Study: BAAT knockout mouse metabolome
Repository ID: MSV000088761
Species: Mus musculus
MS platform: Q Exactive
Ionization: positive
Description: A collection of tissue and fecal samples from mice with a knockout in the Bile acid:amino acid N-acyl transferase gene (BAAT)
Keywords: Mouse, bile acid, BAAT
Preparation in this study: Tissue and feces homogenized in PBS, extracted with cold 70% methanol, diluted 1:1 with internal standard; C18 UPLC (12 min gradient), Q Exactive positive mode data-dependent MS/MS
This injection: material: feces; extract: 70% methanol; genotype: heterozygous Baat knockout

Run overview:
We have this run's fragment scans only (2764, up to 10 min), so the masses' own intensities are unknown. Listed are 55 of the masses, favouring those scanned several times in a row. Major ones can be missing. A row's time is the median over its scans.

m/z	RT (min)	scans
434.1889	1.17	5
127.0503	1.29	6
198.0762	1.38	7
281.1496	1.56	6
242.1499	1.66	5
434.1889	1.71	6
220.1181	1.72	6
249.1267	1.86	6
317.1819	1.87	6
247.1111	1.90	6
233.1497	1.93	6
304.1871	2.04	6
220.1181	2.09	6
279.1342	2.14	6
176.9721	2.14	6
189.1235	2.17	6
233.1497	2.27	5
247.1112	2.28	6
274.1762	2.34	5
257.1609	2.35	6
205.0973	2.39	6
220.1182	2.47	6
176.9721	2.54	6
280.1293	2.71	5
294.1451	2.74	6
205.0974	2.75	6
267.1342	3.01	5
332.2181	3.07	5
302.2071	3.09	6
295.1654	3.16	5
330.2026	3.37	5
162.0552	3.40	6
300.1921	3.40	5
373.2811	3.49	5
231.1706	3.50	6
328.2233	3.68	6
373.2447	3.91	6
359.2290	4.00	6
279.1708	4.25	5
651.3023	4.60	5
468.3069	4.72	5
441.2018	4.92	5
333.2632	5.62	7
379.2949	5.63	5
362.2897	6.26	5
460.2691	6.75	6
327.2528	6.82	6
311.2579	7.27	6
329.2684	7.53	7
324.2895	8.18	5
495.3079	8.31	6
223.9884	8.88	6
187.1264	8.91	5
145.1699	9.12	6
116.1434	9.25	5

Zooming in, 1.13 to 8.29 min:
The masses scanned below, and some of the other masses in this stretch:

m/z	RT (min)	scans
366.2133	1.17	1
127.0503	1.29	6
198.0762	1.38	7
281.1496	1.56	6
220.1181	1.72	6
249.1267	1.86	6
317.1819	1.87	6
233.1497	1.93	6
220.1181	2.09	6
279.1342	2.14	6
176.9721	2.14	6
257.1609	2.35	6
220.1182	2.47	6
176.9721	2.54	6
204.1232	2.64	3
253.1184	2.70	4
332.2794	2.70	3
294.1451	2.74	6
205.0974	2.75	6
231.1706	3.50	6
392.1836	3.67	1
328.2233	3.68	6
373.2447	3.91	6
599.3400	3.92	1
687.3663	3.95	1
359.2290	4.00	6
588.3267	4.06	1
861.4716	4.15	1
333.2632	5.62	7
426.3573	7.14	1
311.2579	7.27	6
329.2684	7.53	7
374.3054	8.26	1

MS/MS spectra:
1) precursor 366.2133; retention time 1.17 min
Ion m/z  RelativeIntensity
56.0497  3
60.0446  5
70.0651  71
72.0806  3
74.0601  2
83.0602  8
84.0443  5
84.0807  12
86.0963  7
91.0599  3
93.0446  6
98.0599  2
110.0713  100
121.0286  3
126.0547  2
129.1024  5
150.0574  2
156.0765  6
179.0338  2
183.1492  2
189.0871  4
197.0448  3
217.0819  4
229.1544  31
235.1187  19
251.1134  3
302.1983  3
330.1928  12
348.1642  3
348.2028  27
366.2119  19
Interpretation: C17H28N5O4+; most likely C17H27N5O4 as [M+H]+. No structure assigned.
Possible structures for C17H27N5O4 [M+H]+ (probability): 0.28 CC(C)CC(NC(=O)C1CCCN1C(=O)C(N)Cc1cnc[nH]1)C(=O)O | 0.17 CCC(C)C(NC(=O)C1CCCN1C(=O)C(N)Cc1cnc[nH]1)C(=O)O | 0.55 other
Fragment ions: 60.0446 C2H6NO+ | 70.0651 C4H8N+ | 83.0602 C4H7N2+ | 84.0443 C4H6NO+ | 84.0807 C5H10N+ | 86.0963 C5H12N+ | 93.0446 C5H5N2+ | 110.0713 C5H8N3+ | 129.1024 C6H13N2O+ | 156.0765 C6H10N3O2+ | 229.1544 C11H21N2O3+ (C6H7N3O lost) | 235.1187 C11H15N4O2+ (C6H13NO2 lost) | 330.1928 C17H24N5O2+ (2 H2O lost) | 348.2028 C17H26N5O3+ (H2O lost) | 366.2119 C17H28N5O4+ precursor

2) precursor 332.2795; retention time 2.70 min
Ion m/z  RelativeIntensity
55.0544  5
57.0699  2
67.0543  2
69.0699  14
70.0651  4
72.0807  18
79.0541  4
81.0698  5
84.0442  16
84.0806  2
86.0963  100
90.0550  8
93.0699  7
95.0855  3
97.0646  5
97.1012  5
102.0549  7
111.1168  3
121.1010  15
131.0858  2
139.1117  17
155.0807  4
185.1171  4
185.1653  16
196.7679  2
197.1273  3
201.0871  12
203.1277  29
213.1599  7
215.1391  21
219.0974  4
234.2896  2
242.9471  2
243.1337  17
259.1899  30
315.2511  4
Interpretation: Composition C18H38NO4+; not identified further. Class: Fatty Acyls.
Fragment ions: 55.0544 C4H7+ | 69.0699 C5H9+ | 79.0541 C6H7+ | 81.0698 C6H9+ | 93.0699 C7H9+ | 97.0646 C6H9O+ | 97.1012 C7H13+ | 121.1010 C9H13+ | 139.1117 C9H15O+ | 203.1277 C10H19O4+ (C8H19N lost) | 259.1899 C14H27O4+ (C4H11N lost)

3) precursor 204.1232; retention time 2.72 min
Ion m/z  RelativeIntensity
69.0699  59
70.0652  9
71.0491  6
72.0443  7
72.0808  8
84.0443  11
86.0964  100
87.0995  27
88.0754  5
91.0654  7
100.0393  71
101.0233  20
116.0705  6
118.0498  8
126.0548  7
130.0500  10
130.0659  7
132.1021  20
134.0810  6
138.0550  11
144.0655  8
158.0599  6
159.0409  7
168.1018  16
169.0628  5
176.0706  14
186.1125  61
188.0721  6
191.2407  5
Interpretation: Composition C9H18NO4+; not identified further. Class: Fatty Acyls.
Fragment ions: 69.0699 C5H9+ (C4H9NO4 lost) | 70.0652 C4H8N+ (C5H10O4 lost) | 71.0491 C4H7O+ (C5H11NO3 lost) | 72.0443 C3H6NO+ (C6H12O3 lost) | 72.0808 C4H10N+ (C5H8O4 lost) | 84.0443 C4H6NO+ (C5H12O3 lost) | 86.0964 C5H12N+ (C4H6O4 lost) | 88.0754 C4H10NO+ (C5H8O3 lost) | 100.0393 C4H6NO2+ (C5H12O2 lost) | 101.0233 C4H5O3+ (C5H13NO lost) | 116.0705 C5H10NO2+ (C4H8O2 lost) | 118.0498 C4H8NO3+ (C5H10O lost) | 126.0548 C6H8NO2+ | 130.0500 C5H8NO3+ (C4H10O lost) | 132.1021 C6H14NO2+ (C3H4O2 lost) | 134.0810 C5H12NO3+ (C4H6O lost) | 138.0550 C7H8NO2+ | 144.0655 C6H10NO3+ (C3H8O lost) | 168.1018 C9H14NO2+ (2 H2O lost) | 186.1125 C9H16NO3+ (H2O lost)

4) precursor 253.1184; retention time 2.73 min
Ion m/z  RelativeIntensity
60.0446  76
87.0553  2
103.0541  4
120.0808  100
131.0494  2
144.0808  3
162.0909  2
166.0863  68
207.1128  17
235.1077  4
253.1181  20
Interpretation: [M+H]+ of C12H16N2O4. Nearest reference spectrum Ser-phe, O=C(O)C(Cc1ccccc1)NC(=O)C(N)CO; the fit is partial, so an isomer is as likely.
Fragment ions: 60.0446 C2H6NO+ (C10H11NO3 lost) | 87.0553 C3H7N2O+ (C9H10O3 lost) | 120.0808 C8H10N+ (C4H7NO4 lost) | 131.0494 C9H7O+ (C3H10N2O3 lost) | 144.0808 C10H10N+ (C2H7NO4 lost) | 162.0909 C10H12NO+ (C2H5NO3 lost) | 166.0863 C9H12NO2+ (C3H5NO2 lost) | 207.1128 C11H15N2O2+ (CH2O2 lost) | 235.1077 C12H15N2O3+ (H2O lost) | 253.1181 C12H17N2O4+ precursor

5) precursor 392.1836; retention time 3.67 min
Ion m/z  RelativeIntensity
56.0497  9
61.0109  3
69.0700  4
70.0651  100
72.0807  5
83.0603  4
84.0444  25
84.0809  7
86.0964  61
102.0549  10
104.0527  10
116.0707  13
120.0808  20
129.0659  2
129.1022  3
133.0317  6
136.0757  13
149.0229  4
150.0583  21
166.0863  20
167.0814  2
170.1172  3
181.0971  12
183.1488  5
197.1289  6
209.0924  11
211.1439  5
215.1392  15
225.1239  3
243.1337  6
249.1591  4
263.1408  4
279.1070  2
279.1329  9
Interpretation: C16H30N3O6S+; most likely C16H29N3O6S as [M+H]+. No structure assigned.
Possible structures for C16H29N3O6S [M+H]+ (probability): 0.47 Ile-Glu-Met, CCC(C)C(N)C(=O)NC(CCC(=O)O)C(=O)NC(CCSC)C(=O)O | 0.53 other
Fragment ions: 56.0497 C3H6N+ | 70.0651 C4H8N+ | 72.0807 C4H10N+ | 83.0603 C4H7N2+ | 84.0444 C4H6NO+ | 84.0809 C5H10N+ | 86.0964 C5H12N+ | 102.0549 C4H8NO2+ | 104.0527 C4H10NS+ | 116.0707 C5H10NO2+ | 120.0808 C8H10N+ | 133.0317 C5H9O2S+ | 136.0757 C8H10NO+ | 150.0583 C5H12NO2S+ | 166.0863 C9H12NO2+ | 181.0971 C9H13N2O2+ | 183.1488 C10H19N2O+ | 197.1289 C10H17N2O2+ (C6H13NO4S lost) | 209.0924 C10H13N2O3+ | 211.1439 C11H19N2O2+ (C5H11NO4S lost) | 215.1392 C10H19N2O3+ (C6H11NO3S lost) | 243.1337 C11H19N2O4+ (C5H11NO2S lost) | 279.1329 C14H19N2O4+

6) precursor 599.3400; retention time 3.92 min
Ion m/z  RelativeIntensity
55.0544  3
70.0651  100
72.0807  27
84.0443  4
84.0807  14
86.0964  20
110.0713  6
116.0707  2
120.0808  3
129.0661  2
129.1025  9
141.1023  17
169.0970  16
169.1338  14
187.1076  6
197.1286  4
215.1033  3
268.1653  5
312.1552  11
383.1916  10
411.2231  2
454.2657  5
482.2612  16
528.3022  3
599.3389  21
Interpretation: Ion formula probably C27H47N6O9+. This ion alone may not settle the call.
Fragment ions: 70.0651 C4H8N+ | 72.0807 C4H10N+ | 84.0443 C4H6NO+ | 84.0807 C5H10N+ | 86.0964 C5H12N+ | 110.0713 C5H8N3+ | 129.1025 C6H13N2O+ | 141.1023 C7H13N2O+ | 169.0970 C8H13N2O2+ | 169.1338 C9H17N2O+ | 187.1076 C8H15N2O3+ | 197.1286 C10H17N2O2+ | 268.1653 C13H22N3O3+ | 312.1552 C14H22N3O5+ | 383.1916 C17H27N4O6+ | 454.2657 C21H36N5O6+ (C6H11NO3 lost) | 482.2612 C22H36N5O7+ (C5H11NO2 lost) | 599.3389 C27H47N6O9+ precursor

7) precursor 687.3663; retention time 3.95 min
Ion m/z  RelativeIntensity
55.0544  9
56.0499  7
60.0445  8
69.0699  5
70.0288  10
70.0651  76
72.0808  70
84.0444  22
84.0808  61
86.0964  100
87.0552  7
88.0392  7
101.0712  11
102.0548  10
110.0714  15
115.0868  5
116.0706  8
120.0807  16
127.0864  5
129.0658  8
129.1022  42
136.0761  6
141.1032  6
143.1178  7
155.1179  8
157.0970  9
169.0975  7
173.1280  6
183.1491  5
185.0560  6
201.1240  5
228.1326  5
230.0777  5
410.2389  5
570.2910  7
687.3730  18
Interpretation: Small ions: 169.0975 C8H13N2O2+, 157.0970 C7H13N2O2+, 155.1179 C8H15N2O+, 143.1178 C7H15N2O+, 136.0761 C8H10NO+, 129.1022 C6H13N2O+, 129.0658 C5H9N2O2+, 127.0864 C6H11N2O+, 120.0807 C8H10N+, 116.0706 C5H10NO2+, 115.0868 C5H11N2O+, 110.0714 C5H8N3+, 102.0548 C4H8NO2+, 101.0712 C4H9N2O+, 88.0392 C3H6NO2+, 87.0552 C3H7N2O+, 86.0964 C5H12N+, 84.0808 C5H10N+, 84.0444 C4H6NO+, 72.0808 C4H10N+, 70.0651 C4H8N+, 70.0288 C3H4NO+, 69.0699 C5H9+, 60.0445 C2H6NO+, 56.0499 C3H6N+, 55.0544 C4H7+. Formula: undetermined. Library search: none.

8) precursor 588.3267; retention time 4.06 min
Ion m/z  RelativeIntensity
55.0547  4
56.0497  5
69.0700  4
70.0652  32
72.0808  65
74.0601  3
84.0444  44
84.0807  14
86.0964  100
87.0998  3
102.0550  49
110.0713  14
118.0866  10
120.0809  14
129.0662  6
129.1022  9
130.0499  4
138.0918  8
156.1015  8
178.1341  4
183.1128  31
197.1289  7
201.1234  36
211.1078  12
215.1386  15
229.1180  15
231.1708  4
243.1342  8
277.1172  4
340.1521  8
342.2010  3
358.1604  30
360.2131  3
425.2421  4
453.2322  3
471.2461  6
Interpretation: C26H46N5O10+; most likely C26H45N5O10 as [M+H]+. No structure assigned. A better scan would help confirm this.
Fragment ions: 56.0497 C3H6N+ | 70.0652 C4H8N+ | 72.0808 C4H10N+ | 84.0444 C4H6NO+ | 84.0807 C5H10N+ | 86.0964 C5H12N+ | 102.0550 C4H8NO2+ | 110.0713 C5H8N3+ | 118.0866 C5H12NO2+ | 120.0809 C8H10N+ | 129.0662 C5H9N2O2+ | 129.1022 C6H13N2O+ | 130.0499 C5H8NO3+ | 138.0918 C8H12NO+ | 156.1015 C8H14NO2+ | 183.1128 C9H15N2O2+ | 197.1289 C10H17N2O2+ | 201.1234 C9H17N2O3+ | 211.1078 C10H15N2O3+ | 215.1386 C10H19N2O3+ | 229.1180 C10H17N2O4+ | 243.1342 C11H19N2O4+ | 358.1604 C15H24N3O7+

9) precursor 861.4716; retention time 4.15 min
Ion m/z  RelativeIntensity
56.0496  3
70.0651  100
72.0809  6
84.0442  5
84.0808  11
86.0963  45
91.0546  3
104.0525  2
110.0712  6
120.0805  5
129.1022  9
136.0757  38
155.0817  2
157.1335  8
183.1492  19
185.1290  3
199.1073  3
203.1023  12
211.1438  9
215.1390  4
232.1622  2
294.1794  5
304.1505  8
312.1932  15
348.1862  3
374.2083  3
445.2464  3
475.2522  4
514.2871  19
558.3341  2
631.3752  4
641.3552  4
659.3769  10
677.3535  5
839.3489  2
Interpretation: Ion formula probably C36H65N10O14+. This ion alone may not settle the call.
Fragment ions: 70.0651 C4H8N+ | 72.0809 C4H10N+ | 84.0442 C4H6NO+ | 84.0808 C5H10N+ | 86.0963 C5H12N+ | 110.0712 C5H8N3+ | 120.0805 C8H10N+ | 129.1022 C6H13N2O+ | 136.0757 C8H10NO+ | 157.1335 C8H17N2O+ | 183.1492 C10H19N2O+ | 203.1023 C8H15N2O4+ | 211.1438 C11H19N2O2+ | 215.1390 C10H19N2O3+ | 294.1794 C11H20N9O+ | 312.1932 C16H22N7+

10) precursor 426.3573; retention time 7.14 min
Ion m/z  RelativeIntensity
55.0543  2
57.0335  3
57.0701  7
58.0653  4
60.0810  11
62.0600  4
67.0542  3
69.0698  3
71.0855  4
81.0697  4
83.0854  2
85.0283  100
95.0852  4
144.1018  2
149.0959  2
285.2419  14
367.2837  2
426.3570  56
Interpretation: Composition C25H48NO4+; not identified further. Class: Fatty Acyls.
Fragment ions: 57.0701 C4H9+ | 60.0810 C3H10N+ | 62.0600 C2H8NO+ | 85.0283 C4H5O2+ | 285.2419 C17H33O3+ (C8H15NO lost) | 426.3570 C25H48NO4+ precursor

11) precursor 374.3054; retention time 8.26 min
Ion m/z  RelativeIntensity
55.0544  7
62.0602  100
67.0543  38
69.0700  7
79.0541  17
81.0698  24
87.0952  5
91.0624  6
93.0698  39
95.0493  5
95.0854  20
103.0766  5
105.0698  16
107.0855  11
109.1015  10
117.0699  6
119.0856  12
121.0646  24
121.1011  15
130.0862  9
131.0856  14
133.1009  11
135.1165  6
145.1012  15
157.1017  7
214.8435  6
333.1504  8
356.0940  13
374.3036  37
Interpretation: N-acylethanolamine; NAE 22:5; C24H39NO2; [M+H]+.
Fragment ions: 55.0544 C4H7+ | 62.0602 C2H8NO+ | 67.0543 C5H7+ | 69.0700 C5H9+ | 79.0541 C6H7+ | 81.0698 C6H9+ | 93.0698 C7H9+ | 95.0493 C6H7O+ | 95.0854 C7H11+ | 105.0698 C8H9+ | 107.0855 C8H11+ | 109.1015 C8H13+ | 117.0699 C9H9+ | 119.0856 C9H11+ | 121.0646 C8H9O+ | 121.1011 C9H13+ | 130.0862 C6H12NO2+ | 131.0856 C10H11+ | 133.1009 C10H13+ | 135.1165 C10H15+ | 145.1012 C11H13+ | 157.1017 C12H13+ | 374.3036 C24H40NO2+ precursor

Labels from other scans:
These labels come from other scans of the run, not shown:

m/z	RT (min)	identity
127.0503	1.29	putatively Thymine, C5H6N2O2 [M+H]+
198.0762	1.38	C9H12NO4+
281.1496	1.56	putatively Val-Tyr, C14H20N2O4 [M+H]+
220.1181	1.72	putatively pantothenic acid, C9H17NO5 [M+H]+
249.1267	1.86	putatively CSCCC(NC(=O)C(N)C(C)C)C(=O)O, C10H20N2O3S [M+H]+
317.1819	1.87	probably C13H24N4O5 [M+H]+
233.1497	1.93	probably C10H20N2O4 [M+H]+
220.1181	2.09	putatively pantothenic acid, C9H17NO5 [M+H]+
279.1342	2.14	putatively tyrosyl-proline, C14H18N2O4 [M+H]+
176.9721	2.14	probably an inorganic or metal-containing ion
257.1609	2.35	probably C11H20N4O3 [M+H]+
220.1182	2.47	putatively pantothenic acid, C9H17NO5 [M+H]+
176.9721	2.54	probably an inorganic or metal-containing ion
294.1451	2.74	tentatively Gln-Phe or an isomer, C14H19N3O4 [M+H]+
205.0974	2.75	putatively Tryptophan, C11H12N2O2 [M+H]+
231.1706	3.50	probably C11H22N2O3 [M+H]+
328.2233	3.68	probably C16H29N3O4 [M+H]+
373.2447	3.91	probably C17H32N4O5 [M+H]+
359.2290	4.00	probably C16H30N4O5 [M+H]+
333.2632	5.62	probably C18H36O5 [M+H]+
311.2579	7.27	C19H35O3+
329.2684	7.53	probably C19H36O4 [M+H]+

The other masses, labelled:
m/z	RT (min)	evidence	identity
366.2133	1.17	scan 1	probably C17H27N5O4 [M+H]+
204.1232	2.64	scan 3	C9H18NO4+
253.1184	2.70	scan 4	tentatively Ser-phe or an isomer, C12H16N2O4 [M+H]+
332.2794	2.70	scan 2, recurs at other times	C18H38NO4+ (perhaps background, or a peak's tail)
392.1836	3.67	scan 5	probably C16H29N3O6S [M+H]+
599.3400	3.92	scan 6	tentatively C27H47N6O9+
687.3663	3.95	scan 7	no label
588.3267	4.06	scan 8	probably C26H45N5O10 [M+H]+
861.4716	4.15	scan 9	tentatively C36H65N10O14+
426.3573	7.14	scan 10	C25H48NO4+
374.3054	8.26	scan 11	NAE 22:5, C24H39NO2 [M+H]+